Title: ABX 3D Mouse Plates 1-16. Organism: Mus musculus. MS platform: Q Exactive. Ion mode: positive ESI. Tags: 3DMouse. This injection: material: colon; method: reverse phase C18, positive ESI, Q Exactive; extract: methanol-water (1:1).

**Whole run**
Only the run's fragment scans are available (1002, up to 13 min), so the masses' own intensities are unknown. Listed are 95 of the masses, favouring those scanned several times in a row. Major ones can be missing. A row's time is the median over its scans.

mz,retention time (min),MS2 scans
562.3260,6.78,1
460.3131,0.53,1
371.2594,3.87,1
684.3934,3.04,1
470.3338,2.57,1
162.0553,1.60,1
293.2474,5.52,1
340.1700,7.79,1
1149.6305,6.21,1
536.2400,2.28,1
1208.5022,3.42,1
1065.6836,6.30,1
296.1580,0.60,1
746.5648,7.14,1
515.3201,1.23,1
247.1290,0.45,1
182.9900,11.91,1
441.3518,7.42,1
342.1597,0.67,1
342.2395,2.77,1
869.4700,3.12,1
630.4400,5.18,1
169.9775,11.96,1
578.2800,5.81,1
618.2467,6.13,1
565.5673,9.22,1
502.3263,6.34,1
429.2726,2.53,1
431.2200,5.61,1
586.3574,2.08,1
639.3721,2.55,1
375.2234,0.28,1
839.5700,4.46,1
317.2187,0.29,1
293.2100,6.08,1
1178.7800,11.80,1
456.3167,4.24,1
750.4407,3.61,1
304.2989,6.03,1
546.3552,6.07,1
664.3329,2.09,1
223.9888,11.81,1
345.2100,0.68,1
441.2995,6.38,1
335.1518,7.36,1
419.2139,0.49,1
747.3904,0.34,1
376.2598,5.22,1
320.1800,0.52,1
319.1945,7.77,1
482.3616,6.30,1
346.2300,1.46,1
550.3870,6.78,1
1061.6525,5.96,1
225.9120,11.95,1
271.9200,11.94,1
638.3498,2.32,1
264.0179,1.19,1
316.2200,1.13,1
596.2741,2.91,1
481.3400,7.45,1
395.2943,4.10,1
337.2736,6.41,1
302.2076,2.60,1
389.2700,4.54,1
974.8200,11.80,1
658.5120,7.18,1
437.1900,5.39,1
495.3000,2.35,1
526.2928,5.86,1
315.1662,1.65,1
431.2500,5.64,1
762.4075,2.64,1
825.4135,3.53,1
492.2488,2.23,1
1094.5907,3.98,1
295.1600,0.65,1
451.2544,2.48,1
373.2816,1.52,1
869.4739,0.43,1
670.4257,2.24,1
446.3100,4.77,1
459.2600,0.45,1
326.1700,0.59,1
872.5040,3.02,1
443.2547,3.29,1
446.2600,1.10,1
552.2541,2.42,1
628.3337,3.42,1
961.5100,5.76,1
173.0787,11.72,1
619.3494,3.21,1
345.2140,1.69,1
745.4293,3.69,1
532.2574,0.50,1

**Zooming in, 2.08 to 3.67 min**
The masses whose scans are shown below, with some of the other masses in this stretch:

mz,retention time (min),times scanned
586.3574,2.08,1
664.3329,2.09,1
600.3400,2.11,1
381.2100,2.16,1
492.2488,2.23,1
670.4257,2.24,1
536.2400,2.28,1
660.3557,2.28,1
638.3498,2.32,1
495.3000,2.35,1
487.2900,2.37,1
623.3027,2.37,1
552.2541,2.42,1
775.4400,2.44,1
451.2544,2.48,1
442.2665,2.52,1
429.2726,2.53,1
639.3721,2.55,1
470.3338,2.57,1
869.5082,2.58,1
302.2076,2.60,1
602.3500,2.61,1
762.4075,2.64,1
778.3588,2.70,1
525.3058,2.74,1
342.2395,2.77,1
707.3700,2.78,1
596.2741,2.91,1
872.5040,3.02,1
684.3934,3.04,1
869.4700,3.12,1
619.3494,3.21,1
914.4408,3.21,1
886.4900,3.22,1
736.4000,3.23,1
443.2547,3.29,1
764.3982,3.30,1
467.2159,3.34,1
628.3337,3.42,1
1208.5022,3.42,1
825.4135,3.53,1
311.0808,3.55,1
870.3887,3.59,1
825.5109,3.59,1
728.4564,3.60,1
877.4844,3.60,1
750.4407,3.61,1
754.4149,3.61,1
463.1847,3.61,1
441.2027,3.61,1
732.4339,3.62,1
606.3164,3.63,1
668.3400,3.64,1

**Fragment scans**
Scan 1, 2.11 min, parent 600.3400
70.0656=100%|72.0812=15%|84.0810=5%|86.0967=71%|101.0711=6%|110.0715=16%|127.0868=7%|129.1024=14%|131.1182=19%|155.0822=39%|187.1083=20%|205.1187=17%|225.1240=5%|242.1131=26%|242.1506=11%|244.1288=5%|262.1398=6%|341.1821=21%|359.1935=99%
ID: Low-mass fragments fit 155.0822 C7H11N2O2+, 131.1182 C6H15N2O+, 127.0868 C6H11N2O+, 110.0715 C5H8N3+, 101.0711 C4H9N2O+, 86.0967 C5H12N+, 72.0812 C4H10N+, 70.0656 C4H8N+. Possible markers: 110.0715 (histidine immonium), 86.0967 (leucine or isoleucine immonium), 70.0656 (proline immonium). Ranked ion formulas (unconfirmed): C31H46N5O7+, score 0.11.

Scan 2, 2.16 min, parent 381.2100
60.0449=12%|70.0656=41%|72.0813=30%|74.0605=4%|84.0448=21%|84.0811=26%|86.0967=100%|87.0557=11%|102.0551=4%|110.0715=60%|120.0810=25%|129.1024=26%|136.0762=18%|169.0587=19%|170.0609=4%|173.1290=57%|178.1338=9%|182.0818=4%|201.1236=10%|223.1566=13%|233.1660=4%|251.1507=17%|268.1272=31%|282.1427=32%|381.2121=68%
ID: Ion C16H30N4NaO5+, likely [M+Na]+ of C16H30N4O5; structure open. (p = 0.78).
Structure candidates for C16H30N4O5 [M+Na]+, most likely first: Ile-Gln-Val, CCC(C)C(N)C(=O)NC(CCC(N)=O)C(=O)NC(C(=O)O)C(C)C (0.15) | Leu-Gln-Val, CC(C)CC(N)C(=O)NC(CCC(N)=O)C(=O)NC(C(=O)O)C(C)C (0.03) | something else (0.82)
Peak formulas, by exact mass: 381.2121 = C16H30N4NaO5+ precursor | 282.1427 = C11H21N3NaO4+ (loss of C5H9NO) | 268.1272 = C10H19N3NaO4+ | 251.1507 = C12H19N4O2+ | 233.1660 = C14H21N2O+ | 223.1566 = C11H19N4O+ | 201.1236 = C9H17N2O3+ | 182.0818 = C9H12NO3+ | 178.1338 = C10H16N3+ | 173.1290 = C8H17N2O2+ | 169.0587 = C5H10N2NaO3+ | 136.0762 = C8H10NO+ | 120.0810 = C8H10N+ | 110.0715 = C5H8N3+ | 102.0551 = C4H8NO2+ | 87.0557 = C3H7N2O+ | 86.0967 = C5H12N+ | 84.0811 = C5H10N+ | 84.0448 = C4H6NO+ | 74.0605 = C3H8NO+ | 72.0813 = C4H10N+ | 70.0656 = C4H8N+ | 60.0449 = C2H6NO+

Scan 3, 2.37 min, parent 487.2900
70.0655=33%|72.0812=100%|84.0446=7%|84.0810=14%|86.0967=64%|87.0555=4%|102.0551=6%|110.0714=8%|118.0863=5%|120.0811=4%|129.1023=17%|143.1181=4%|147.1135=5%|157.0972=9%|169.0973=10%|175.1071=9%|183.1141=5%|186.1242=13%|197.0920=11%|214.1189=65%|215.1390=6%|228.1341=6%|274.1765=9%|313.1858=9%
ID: Ion formula probably C21H39N6O7+. This scan alone may not settle the call. (p = 0.69).
Peak formulas, by exact mass: 274.1765 = C12H24N3O4+ | 228.1341 = C10H18N3O3+ | 215.1390 = C10H19N2O3+ | 214.1189 = C9H16N3O3+ | 197.0920 = C9H13N2O3+ | 186.1242 = C8H16N3O2+ | 183.1141 = C9H15N2O2+ | 169.0973 = C8H13N2O2+ | 157.0972 = C7H13N2O2+ | 147.1135 = C6H15N2O2+ | 143.1181 = C7H15N2O+ | 120.0811 = C8H10N+ | 118.0863 = C5H12NO2+ | 110.0714 = C5H8N3+ | 102.0551 = C4H8NO2+ | 87.0555 = C3H7N2O+ | 86.0967 = C5H12N+ | 84.0810 = C5H10N+ | 84.0446 = C4H6NO+ | 72.0812 = C4H10N+ | 70.0655 = C4H8N+

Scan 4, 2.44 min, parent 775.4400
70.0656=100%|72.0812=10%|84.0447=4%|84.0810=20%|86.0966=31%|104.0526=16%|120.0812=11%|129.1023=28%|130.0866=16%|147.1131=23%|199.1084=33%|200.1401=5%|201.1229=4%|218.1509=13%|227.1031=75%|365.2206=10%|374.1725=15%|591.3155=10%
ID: Ion formula probably C37H59N8O10+. (p = 0.59).
Peak formulas, by exact mass: 227.1031 = C10H15N2O4+ | 218.1509 = C9H20N3O3+ | 201.1229 = C9H17N2O3+ | 200.1401 = C9H18N3O2+ | 199.1084 = C9H15N2O3+ | 147.1131 = C6H15N2O2+ | 130.0866 = C6H12NO2+ | 120.0812 = C8H10N+ | 86.0966 = C5H12N+ | 84.0810 = C5H10N+ | 84.0447 = C4H6NO+ | 72.0812 = C4H10N+ | 70.0656 = C4H8N+

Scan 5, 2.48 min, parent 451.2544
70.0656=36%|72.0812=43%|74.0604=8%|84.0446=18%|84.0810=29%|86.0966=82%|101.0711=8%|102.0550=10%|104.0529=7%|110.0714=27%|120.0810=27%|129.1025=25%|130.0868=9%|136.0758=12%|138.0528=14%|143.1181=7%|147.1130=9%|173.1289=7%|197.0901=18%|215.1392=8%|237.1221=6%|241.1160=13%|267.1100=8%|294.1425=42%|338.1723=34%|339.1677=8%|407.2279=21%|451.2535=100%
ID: Ion formula probably C20H36N4NaO6+. (p = 0.69).
Peak formulas, by exact mass: 451.2535 = C20H36N4NaO6+ precursor | 294.1425 = C12H21N3NaO4+ | 267.1100 = C11H15N4O4+ | 241.1160 = C9H18N2NaO4+ | 237.1221 = C10H18N2NaO3+ | 215.1392 = C10H19N2O3+ | 197.0901 = C7H14N2NaO3+ | 173.1289 = C8H17N2O2+ | 147.1130 = C6H15N2O2+ | 143.1181 = C7H15N2O+ | 138.0528 = C5H9NNaO2+ | 136.0758 = C8H10NO+ | 130.0868 = C6H12NO2+ | 120.0810 = C8H10N+ | 110.0714 = C5H8N3+ | 102.0550 = C4H8NO2+ | 101.0711 = C4H9N2O+ | 86.0966 = C5H12N+ | 84.0810 = C5H10N+ | 84.0446 = C4H6NO+ | 74.0604 = C3H8NO+ | 72.0812 = C4H10N+ | 70.0656 = C4H8N+

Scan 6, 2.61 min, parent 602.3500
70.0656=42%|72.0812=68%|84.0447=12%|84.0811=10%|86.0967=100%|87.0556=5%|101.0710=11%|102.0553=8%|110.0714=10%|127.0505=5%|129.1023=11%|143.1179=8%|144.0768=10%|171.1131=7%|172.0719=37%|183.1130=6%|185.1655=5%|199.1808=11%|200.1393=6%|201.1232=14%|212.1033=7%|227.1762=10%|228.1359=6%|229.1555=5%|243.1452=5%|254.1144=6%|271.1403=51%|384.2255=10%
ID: Ion formula probably C26H48N7O9+. (p = 0.69).
Peak formulas, by exact mass: 384.2255 = C17H30N5O5+ | 243.1452 = C10H19N4O3+ | 229.1555 = C11H21N2O3+ | 227.1762 = C12H23N2O2+ | 212.1033 = C9H14N3O3+ | 201.1232 = C9H17N2O3+ | 200.1393 = C9H18N3O2+ | 199.1808 = C11H23N2O+ | 185.1655 = C10H21N2O+ | 183.1130 = C9H15N2O2+ | 172.0719 = C6H10N3O3+ | 171.1131 = C8H15N2O2+ | 144.0768 = C5H10N3O2+ | 143.1179 = C7H15N2O+ | 127.0505 = C5H7N2O2+ | 110.0714 = C5H8N3+ | 102.0553 = C4H8NO2+ | 101.0710 = C4H9N2O+ | 87.0556 = C3H7N2O+ | 86.0967 = C5H12N+ | 84.0811 = C5H10N+ | 84.0447 = C4H6NO+ | 72.0812 = C4H10N+ | 70.0656 = C4H8N+

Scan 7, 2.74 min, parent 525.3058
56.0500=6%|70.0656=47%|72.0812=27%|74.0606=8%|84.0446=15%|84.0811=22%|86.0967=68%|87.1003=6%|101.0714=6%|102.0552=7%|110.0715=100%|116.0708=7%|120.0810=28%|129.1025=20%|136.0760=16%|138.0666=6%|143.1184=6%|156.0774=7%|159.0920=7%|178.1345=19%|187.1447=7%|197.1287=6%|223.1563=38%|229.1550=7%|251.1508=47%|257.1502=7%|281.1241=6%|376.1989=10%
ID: Low-mass fragments fit 159.0920 C10H11N2+, 143.1184 C7H15N2O+, 138.0666 C6H8N3O+, 136.0760 C8H10NO+, 120.0810 C8H10N+, 116.0708 C5H10NO2+, 110.0715 C5H8N3+, 102.0552 C4H8NO2+, 101.0714 C4H9N2O+, 86.0967 C5H12N+, 84.0811 C5H10N+, 84.0446 C4H6NO+, 74.0606 C3H8NO+, 72.0812 C4H10N+, 70.0656 C4H8N+, 56.0500 C3H6N+. Possible markers: 136.0760 (tyrosine immonium), 120.0810 (phenylalanine immonium), 110.0715 (histidine immonium).

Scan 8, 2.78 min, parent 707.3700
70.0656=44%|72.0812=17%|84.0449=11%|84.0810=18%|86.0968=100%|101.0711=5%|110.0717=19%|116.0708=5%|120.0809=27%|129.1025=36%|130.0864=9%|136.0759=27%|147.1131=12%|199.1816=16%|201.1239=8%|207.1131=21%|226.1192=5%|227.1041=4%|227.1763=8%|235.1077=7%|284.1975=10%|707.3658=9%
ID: Ion formula probably C30H52N8NaO10+. This ion alone may not settle the call. (p = 0.85).
Peak formulas, by exact mass: 707.3658 = C30H52N8NaO10+ precursor | 284.1975 = C14H26N3O3+ | 235.1077 = C12H15N2O3+ | 227.1763 = C12H23N2O2+ | 226.1192 = C10H16N3O3+ | 207.1131 = C11H15N2O2+ | 201.1239 = C9H17N2O3+ | 199.1816 = C11H23N2O+ | 147.1131 = C6H15N2O2+ | 136.0759 = C8H10NO+ | 130.0864 = C6H12NO2+ | 120.0809 = C8H10N+ | 116.0708 = C5H10NO2+ | 110.0717 = C5H8N3+ | 101.0711 = C4H9N2O+ | 86.0968 = C5H12N+ | 84.0810 = C5H10N+ | 84.0449 = C4H6NO+ | 72.0812 = C4H10N+ | 70.0656 = C4H8N+

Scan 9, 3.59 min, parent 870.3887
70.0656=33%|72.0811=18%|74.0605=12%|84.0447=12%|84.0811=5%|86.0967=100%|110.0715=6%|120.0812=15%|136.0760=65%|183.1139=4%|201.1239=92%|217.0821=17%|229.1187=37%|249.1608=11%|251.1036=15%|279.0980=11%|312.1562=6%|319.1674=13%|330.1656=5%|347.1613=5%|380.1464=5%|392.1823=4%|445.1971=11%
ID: Ion formula probably C38H60N7O14S+. (p = 0.65).
Peak formulas, by exact mass: 319.1674 = C18H19N6+ | 279.0980 = C13H15N2O5+ | 249.1608 = C14H21N2O2+ | 229.1187 = C10H17N2O4+ | 217.0821 = C8H13N2O5+ | 201.1239 = C9H17N2O3+ | 183.1139 = C9H15N2O2+ | 136.0760 = C8H10NO+ | 120.0812 = C8H10N+ | 110.0715 = C5H8N3+ | 86.0967 = C5H12N+ | 84.0811 = C5H10N+ | 84.0447 = C4H6NO+ | 74.0605 = C3H8NO+ | 72.0811 = C4H10N+ | 70.0656 = C4H8N+

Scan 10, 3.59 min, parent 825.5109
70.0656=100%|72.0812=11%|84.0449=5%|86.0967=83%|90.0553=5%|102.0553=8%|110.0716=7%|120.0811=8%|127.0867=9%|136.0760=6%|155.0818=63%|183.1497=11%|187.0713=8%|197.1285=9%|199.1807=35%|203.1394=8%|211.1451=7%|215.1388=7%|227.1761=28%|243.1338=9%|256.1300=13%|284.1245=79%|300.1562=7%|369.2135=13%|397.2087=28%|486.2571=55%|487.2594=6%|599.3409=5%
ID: Ion formula probably C39H69N8O11+. (p = 0.77).
Peak formulas, by exact mass: 599.3409 = C27H47N6O9+ | 486.2571 = C21H36N5O8+ | 284.1245 = C12H18N3O5+ | 243.1338 = C11H19N2O4+ | 227.1761 = C12H23N2O2+ | 215.1388 = C10H19N2O3+ | 211.1451 = C11H19N2O2+ | 203.1394 = C9H19N2O3+ | 199.1807 = C11H23N2O+ | 197.1285 = C10H17N2O2+ | 187.0713 = C7H11N2O4+ | 183.1497 = C10H19N2O+ | 155.0818 = C7H11N2O2+ | 136.0760 = C8H10NO+ | 127.0867 = C6H11N2O+ | 120.0811 = C8H10N+ | 110.0716 = C5H8N3+ | 102.0553 = C4H8NO2+ | 90.0553 = C3H8NO2+ | 86.0967 = C5H12N+ | 84.0449 = C4H6NO+ | 72.0812 = C4H10N+ | 70.0656 = C4H8N+

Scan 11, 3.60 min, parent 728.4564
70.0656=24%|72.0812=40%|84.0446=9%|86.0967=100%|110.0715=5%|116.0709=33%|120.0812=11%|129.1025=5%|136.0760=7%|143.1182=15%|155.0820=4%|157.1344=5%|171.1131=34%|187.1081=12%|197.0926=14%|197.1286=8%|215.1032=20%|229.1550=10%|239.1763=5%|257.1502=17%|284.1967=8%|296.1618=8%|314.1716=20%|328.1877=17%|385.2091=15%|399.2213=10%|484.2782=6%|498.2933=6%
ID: Low-mass fragments fit 171.1131 C8H15N2O2+, 157.1344 C8H17N2O+, 143.1182 C7H15N2O+, 136.0760 C8H10NO+, 120.0812 C8H10N+, 116.0709 C5H10NO2+, 110.0715 C5H8N3+, 86.0967 C5H12N+, 84.0446 C4H6NO+, 72.0812 C4H10N+, 70.0656 C4H8N+. Possible markers: 86.0967 (leucine or isoleucine immonium), 70.0656 (proline immonium).

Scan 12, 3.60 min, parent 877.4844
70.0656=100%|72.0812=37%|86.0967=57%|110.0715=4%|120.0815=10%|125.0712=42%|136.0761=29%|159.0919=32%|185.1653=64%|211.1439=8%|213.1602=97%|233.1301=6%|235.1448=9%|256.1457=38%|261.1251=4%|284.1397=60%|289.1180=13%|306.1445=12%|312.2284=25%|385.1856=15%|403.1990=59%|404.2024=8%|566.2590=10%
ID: Likely Spinorphin, CC(C)CC(N)C(=O)NC(C(=O)NC(C(=O)NC(Cc1ccc(O)cc1)C(=O)N1CCCC1C(=O)NC(Cc1c[nH]c2ccccc12)C(=O)NC(C(=O)O)C(C)O)C(C)C)C(C)C or a close isomer (C45H64N8O10, [M+H]+). (p = 0.72). Class: Polypeptides.
Peak formulas, by exact mass: 566.2590 = C24H36N7O9+ | 385.1856 = C19H29O8+ | 312.2284 = C16H30N3O3+ | 306.1445 = C15H20N3O4+ | 289.1180 = C15H17N2O4+ | 284.1397 = C16H18N3O2+ | 256.1457 = C15H18N3O+ | 235.1448 = C13H19N2O2+ | 213.1602 = C11H21N2O2+ | 211.1439 = C11H19N2O2+ | 185.1653 = C10H21N2O+ | 159.0919 = C10H11N2+ | 136.0761 = C8H10NO+ | 125.0712 = C6H9N2O+ | 120.0815 = C8H10N+ | 110.0715 = C5H8N3+ | 86.0967 = C5H12N+ | 72.0812 = C4H10N+ | 70.0656 = C4H8N+

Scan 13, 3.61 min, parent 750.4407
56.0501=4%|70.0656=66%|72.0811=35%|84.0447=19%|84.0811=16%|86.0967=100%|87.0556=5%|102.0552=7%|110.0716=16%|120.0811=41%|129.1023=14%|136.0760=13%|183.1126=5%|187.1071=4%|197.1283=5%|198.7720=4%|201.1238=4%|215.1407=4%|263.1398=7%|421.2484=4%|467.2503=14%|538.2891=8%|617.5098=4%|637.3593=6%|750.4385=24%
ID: Low-mass fragments fit 136.0760 C8H10NO+, 120.0811 C8H10N+, 110.0716 C5H8N3+, 102.0552 C4H8NO2+, 87.0556 C3H7N2O+, 86.0967 C5H12N+, 84.0811 C5H10N+, 84.0447 C4H6NO+, 72.0811 C4H10N+, 70.0656 C4H8N+. Possible markers: 120.0811 (phenylalanine immonium), 110.0716 (histidine immonium), 86.0967 (leucine or isoleucine immonium).

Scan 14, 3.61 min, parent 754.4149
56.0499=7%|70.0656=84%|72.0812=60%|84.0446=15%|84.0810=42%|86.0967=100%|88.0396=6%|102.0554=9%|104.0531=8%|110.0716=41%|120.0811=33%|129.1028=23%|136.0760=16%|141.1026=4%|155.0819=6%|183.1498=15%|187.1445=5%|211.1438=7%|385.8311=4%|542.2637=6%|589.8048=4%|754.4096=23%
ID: Ion formula probably C36H57N7NaO9+. This ion alone may not settle the call. (p = 0.62).
Peak formulas, by exact mass: 754.4096 = C36H57N7NaO9+ precursor | 211.1438 = C11H19N2O2+ | 187.1445 = C9H19N2O2+ | 183.1498 = C10H19N2O+ | 155.0819 = C7H11N2O2+ | 141.1026 = C7H13N2O+ | 136.0760 = C8H10NO+ | 120.0811 = C8H10N+ | 110.0716 = C5H8N3+ | 102.0554 = C4H8NO2+ | 88.0396 = C3H6NO2+ | 86.0967 = C5H12N+ | 84.0810 = C5H10N+ | 84.0446 = C4H6NO+ | 72.0812 = C4H10N+ | 70.0656 = C4H8N+ | 56.0499 = C3H6N+

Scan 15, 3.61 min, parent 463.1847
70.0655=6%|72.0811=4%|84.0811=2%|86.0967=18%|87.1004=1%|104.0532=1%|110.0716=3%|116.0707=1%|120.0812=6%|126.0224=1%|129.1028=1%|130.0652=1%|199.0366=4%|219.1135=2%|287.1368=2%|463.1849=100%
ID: Tentatively Diferuloyl putrescine, COc1cc(C=CC(=O)NCCCCNC(=O)C=Cc2ccc(O)c(OC)c2)ccc1O (C24H28N2O6, [M+Na]+). (p = 0.66).
Structure candidates for C24H28N2O6 [M+Na]+, most likely first: Diferuloyl putrescine, COc1cc(C=CC(=O)NCCCCNC(=O)C=Cc2ccc(O)c(OC)c2)ccc1O (0.66) | COc1ccc(C=CC(=O)NCCCCNC(=O)C=Cc2ccc(OC)c(O)c2)cc1O (0.05) | something else (0.29)
Peak formulas, by exact mass: 463.1849 = C24H28N2NaO6+ precursor | 287.1368 = C14H20N2NaO3+ | 219.1135 = C12H15N2O2+ | 199.0366 = C10H8NaO3+ | 130.0652 = C9H8N+ | 120.0812 = C8H10N+ | 116.0707 = C5H10NO2+ | 86.0967 = C5H12N+ | 84.0811 = C5H10N+ | 72.0811 = C4H10N+ | 70.0655 = C4H8N+

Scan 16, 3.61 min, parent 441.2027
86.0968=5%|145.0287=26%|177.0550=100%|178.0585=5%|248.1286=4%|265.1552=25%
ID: Elutes with scan 15, and the two masses fit one molecule, C24H28N2O6, as [M+Na]+ there and [M+H]+ here. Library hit: Diferuloyl putrescine; C24H28N2O6; [M+H]+; COc1cc(C=CC(=O)NCCCCNC(=O)C=Cc2ccc(O)c(OC)c2)ccc1O.
Peak formulas, by exact mass: 265.1552 = C14H21N2O3+ | 248.1286 = C14H18NO3+ | 177.0550 = C10H9O3+ feruloyl acylium | 145.0287 = C9H5O2+

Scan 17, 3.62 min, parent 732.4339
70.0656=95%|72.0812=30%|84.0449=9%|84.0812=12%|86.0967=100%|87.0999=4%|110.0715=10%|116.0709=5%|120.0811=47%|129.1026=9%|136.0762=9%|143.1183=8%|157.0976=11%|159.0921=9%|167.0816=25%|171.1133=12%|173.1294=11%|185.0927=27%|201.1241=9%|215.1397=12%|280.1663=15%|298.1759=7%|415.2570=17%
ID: Low-mass fragments fit 171.1133 C8H15N2O2+, 159.0921 C10H11N2+, 157.0976 C7H13N2O2+, 143.1183 C7H15N2O+, 136.0762 C8H10NO+, 120.0811 C8H10N+, 110.0715 C5H8N3+, 86.0967 C5H12N+, 84.0812 C5H10N+, 84.0449 C4H6NO+, 72.0812 C4H10N+, 70.0656 C4H8N+. Possible markers: 120.0811 (phenylalanine immonium), 86.0967 (leucine or isoleucine immonium), 70.0656 (proline immonium).

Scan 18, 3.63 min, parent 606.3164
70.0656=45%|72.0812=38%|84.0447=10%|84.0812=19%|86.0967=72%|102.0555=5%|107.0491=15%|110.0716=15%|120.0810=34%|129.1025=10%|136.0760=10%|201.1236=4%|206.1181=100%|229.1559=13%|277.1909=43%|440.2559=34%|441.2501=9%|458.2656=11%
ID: Ion formula probably C29H44N5O9+. This scan alone may not settle the call. (p = 0.67).
Peak formulas, by exact mass: 458.2656 = C25H36N3O5+ | 440.2559 = C25H34N3O4+ | 277.1909 = C16H25N2O2+ | 229.1559 = C11H21N2O3+ | 206.1181 = C12H16NO2+ | 201.1236 = C9H17N2O3+ | 136.0760 = C8H10NO+ | 120.0810 = C8H10N+ | 110.0716 = C5H8N3+ | 107.0491 = C7H7O+ | 102.0555 = C4H8NO2+ | 86.0967 = C5H12N+ | 84.0812 = C5H10N+ | 84.0447 = C4H6NO+ | 72.0812 = C4H10N+ | 70.0656 = C4H8N+

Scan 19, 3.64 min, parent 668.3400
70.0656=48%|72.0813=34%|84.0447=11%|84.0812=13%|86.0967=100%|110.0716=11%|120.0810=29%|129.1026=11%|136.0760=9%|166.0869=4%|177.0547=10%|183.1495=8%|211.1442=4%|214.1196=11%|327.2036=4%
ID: Low-mass fragments fit 136.0760 C8H10NO+, 120.0810 C8H10N+, 110.0716 C5H8N3+, 86.0967 C5H12N+, 84.0812 C5H10N+, 84.0447 C4H6NO+, 72.0813 C4H10N+, 70.0656 C4H8N+. Possible markers: 120.0810 (phenylalanine immonium), 86.0967 (leucine or isoleucine immonium), 70.0656 (proline immonium).

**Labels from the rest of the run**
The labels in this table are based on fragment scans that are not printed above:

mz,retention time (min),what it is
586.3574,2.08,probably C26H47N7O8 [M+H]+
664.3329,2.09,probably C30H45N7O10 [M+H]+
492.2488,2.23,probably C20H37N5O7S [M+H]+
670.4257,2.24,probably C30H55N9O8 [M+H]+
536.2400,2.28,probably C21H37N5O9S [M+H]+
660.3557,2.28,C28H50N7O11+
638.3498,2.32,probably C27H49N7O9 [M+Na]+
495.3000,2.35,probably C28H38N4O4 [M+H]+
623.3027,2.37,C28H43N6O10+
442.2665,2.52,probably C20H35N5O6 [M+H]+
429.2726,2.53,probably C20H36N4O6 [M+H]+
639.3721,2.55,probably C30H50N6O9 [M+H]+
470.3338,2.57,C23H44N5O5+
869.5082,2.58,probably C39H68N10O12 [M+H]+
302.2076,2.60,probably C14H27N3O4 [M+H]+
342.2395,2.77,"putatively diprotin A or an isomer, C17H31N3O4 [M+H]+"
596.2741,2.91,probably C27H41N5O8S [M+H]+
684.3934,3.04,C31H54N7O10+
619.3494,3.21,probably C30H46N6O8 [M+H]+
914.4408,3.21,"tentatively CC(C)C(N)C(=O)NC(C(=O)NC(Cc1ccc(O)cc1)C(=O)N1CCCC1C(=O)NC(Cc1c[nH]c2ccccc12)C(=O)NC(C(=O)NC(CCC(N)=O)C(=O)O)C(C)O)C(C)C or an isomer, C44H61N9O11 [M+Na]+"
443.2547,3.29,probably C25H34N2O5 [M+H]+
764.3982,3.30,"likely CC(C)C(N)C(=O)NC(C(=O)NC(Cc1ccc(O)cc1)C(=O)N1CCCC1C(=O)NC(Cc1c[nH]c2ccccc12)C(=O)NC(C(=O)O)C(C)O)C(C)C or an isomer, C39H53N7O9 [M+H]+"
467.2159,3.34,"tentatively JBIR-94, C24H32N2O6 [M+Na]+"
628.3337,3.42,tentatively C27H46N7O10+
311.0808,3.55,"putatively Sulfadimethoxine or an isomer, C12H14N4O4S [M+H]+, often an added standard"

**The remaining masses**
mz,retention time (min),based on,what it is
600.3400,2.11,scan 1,not assigned
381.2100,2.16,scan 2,probably C16H30N4O5 [M+Na]+
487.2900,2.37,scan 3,tentatively C21H39N6O7+
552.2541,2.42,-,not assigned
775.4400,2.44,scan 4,tentatively C37H59N8O10+
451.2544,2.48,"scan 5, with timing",probably [M+Na]+ of the molecule that gives 429.2726 (C20H36N4O6)
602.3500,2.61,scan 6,tentatively C26H48N7O9+
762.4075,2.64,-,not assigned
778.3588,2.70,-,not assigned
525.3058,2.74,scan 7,not assigned
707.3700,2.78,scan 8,tentatively C30H52N8NaO10+
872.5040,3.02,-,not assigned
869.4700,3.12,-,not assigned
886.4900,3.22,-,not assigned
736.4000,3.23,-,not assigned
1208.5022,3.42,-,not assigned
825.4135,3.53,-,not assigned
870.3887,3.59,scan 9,tentatively C38H60N7O14S+
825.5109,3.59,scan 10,tentatively C39H69N8O11+
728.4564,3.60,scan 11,not assigned
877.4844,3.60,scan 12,"likely Spinorphin or an isomer, C45H64N8O10 [M+H]+"
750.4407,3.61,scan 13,not assigned
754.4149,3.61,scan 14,tentatively C36H57N7NaO9+
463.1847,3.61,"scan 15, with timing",probably [M+Na]+ of the molecule that gives 441.2027 (putatively Diferuloyl putrescine)
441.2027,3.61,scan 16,"putatively Diferuloyl putrescine, C24H28N2O6 [M+H]+"
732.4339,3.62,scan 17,not assigned
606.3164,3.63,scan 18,tentatively C29H44N5O9+
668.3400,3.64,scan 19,not assigned

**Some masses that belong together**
- At 2.53 min, 2 masses probably come from one molecule, C20H36N4O6: 429.2726 [M+H]+ and 451.2544 [M+Na]+.
- At 3.61 min, 2 masses probably come from one molecule, putatively Diferuloyl putrescine (C24H28N2O6): 441.2027 [M+H]+ and 463.1847 [M+Na]+.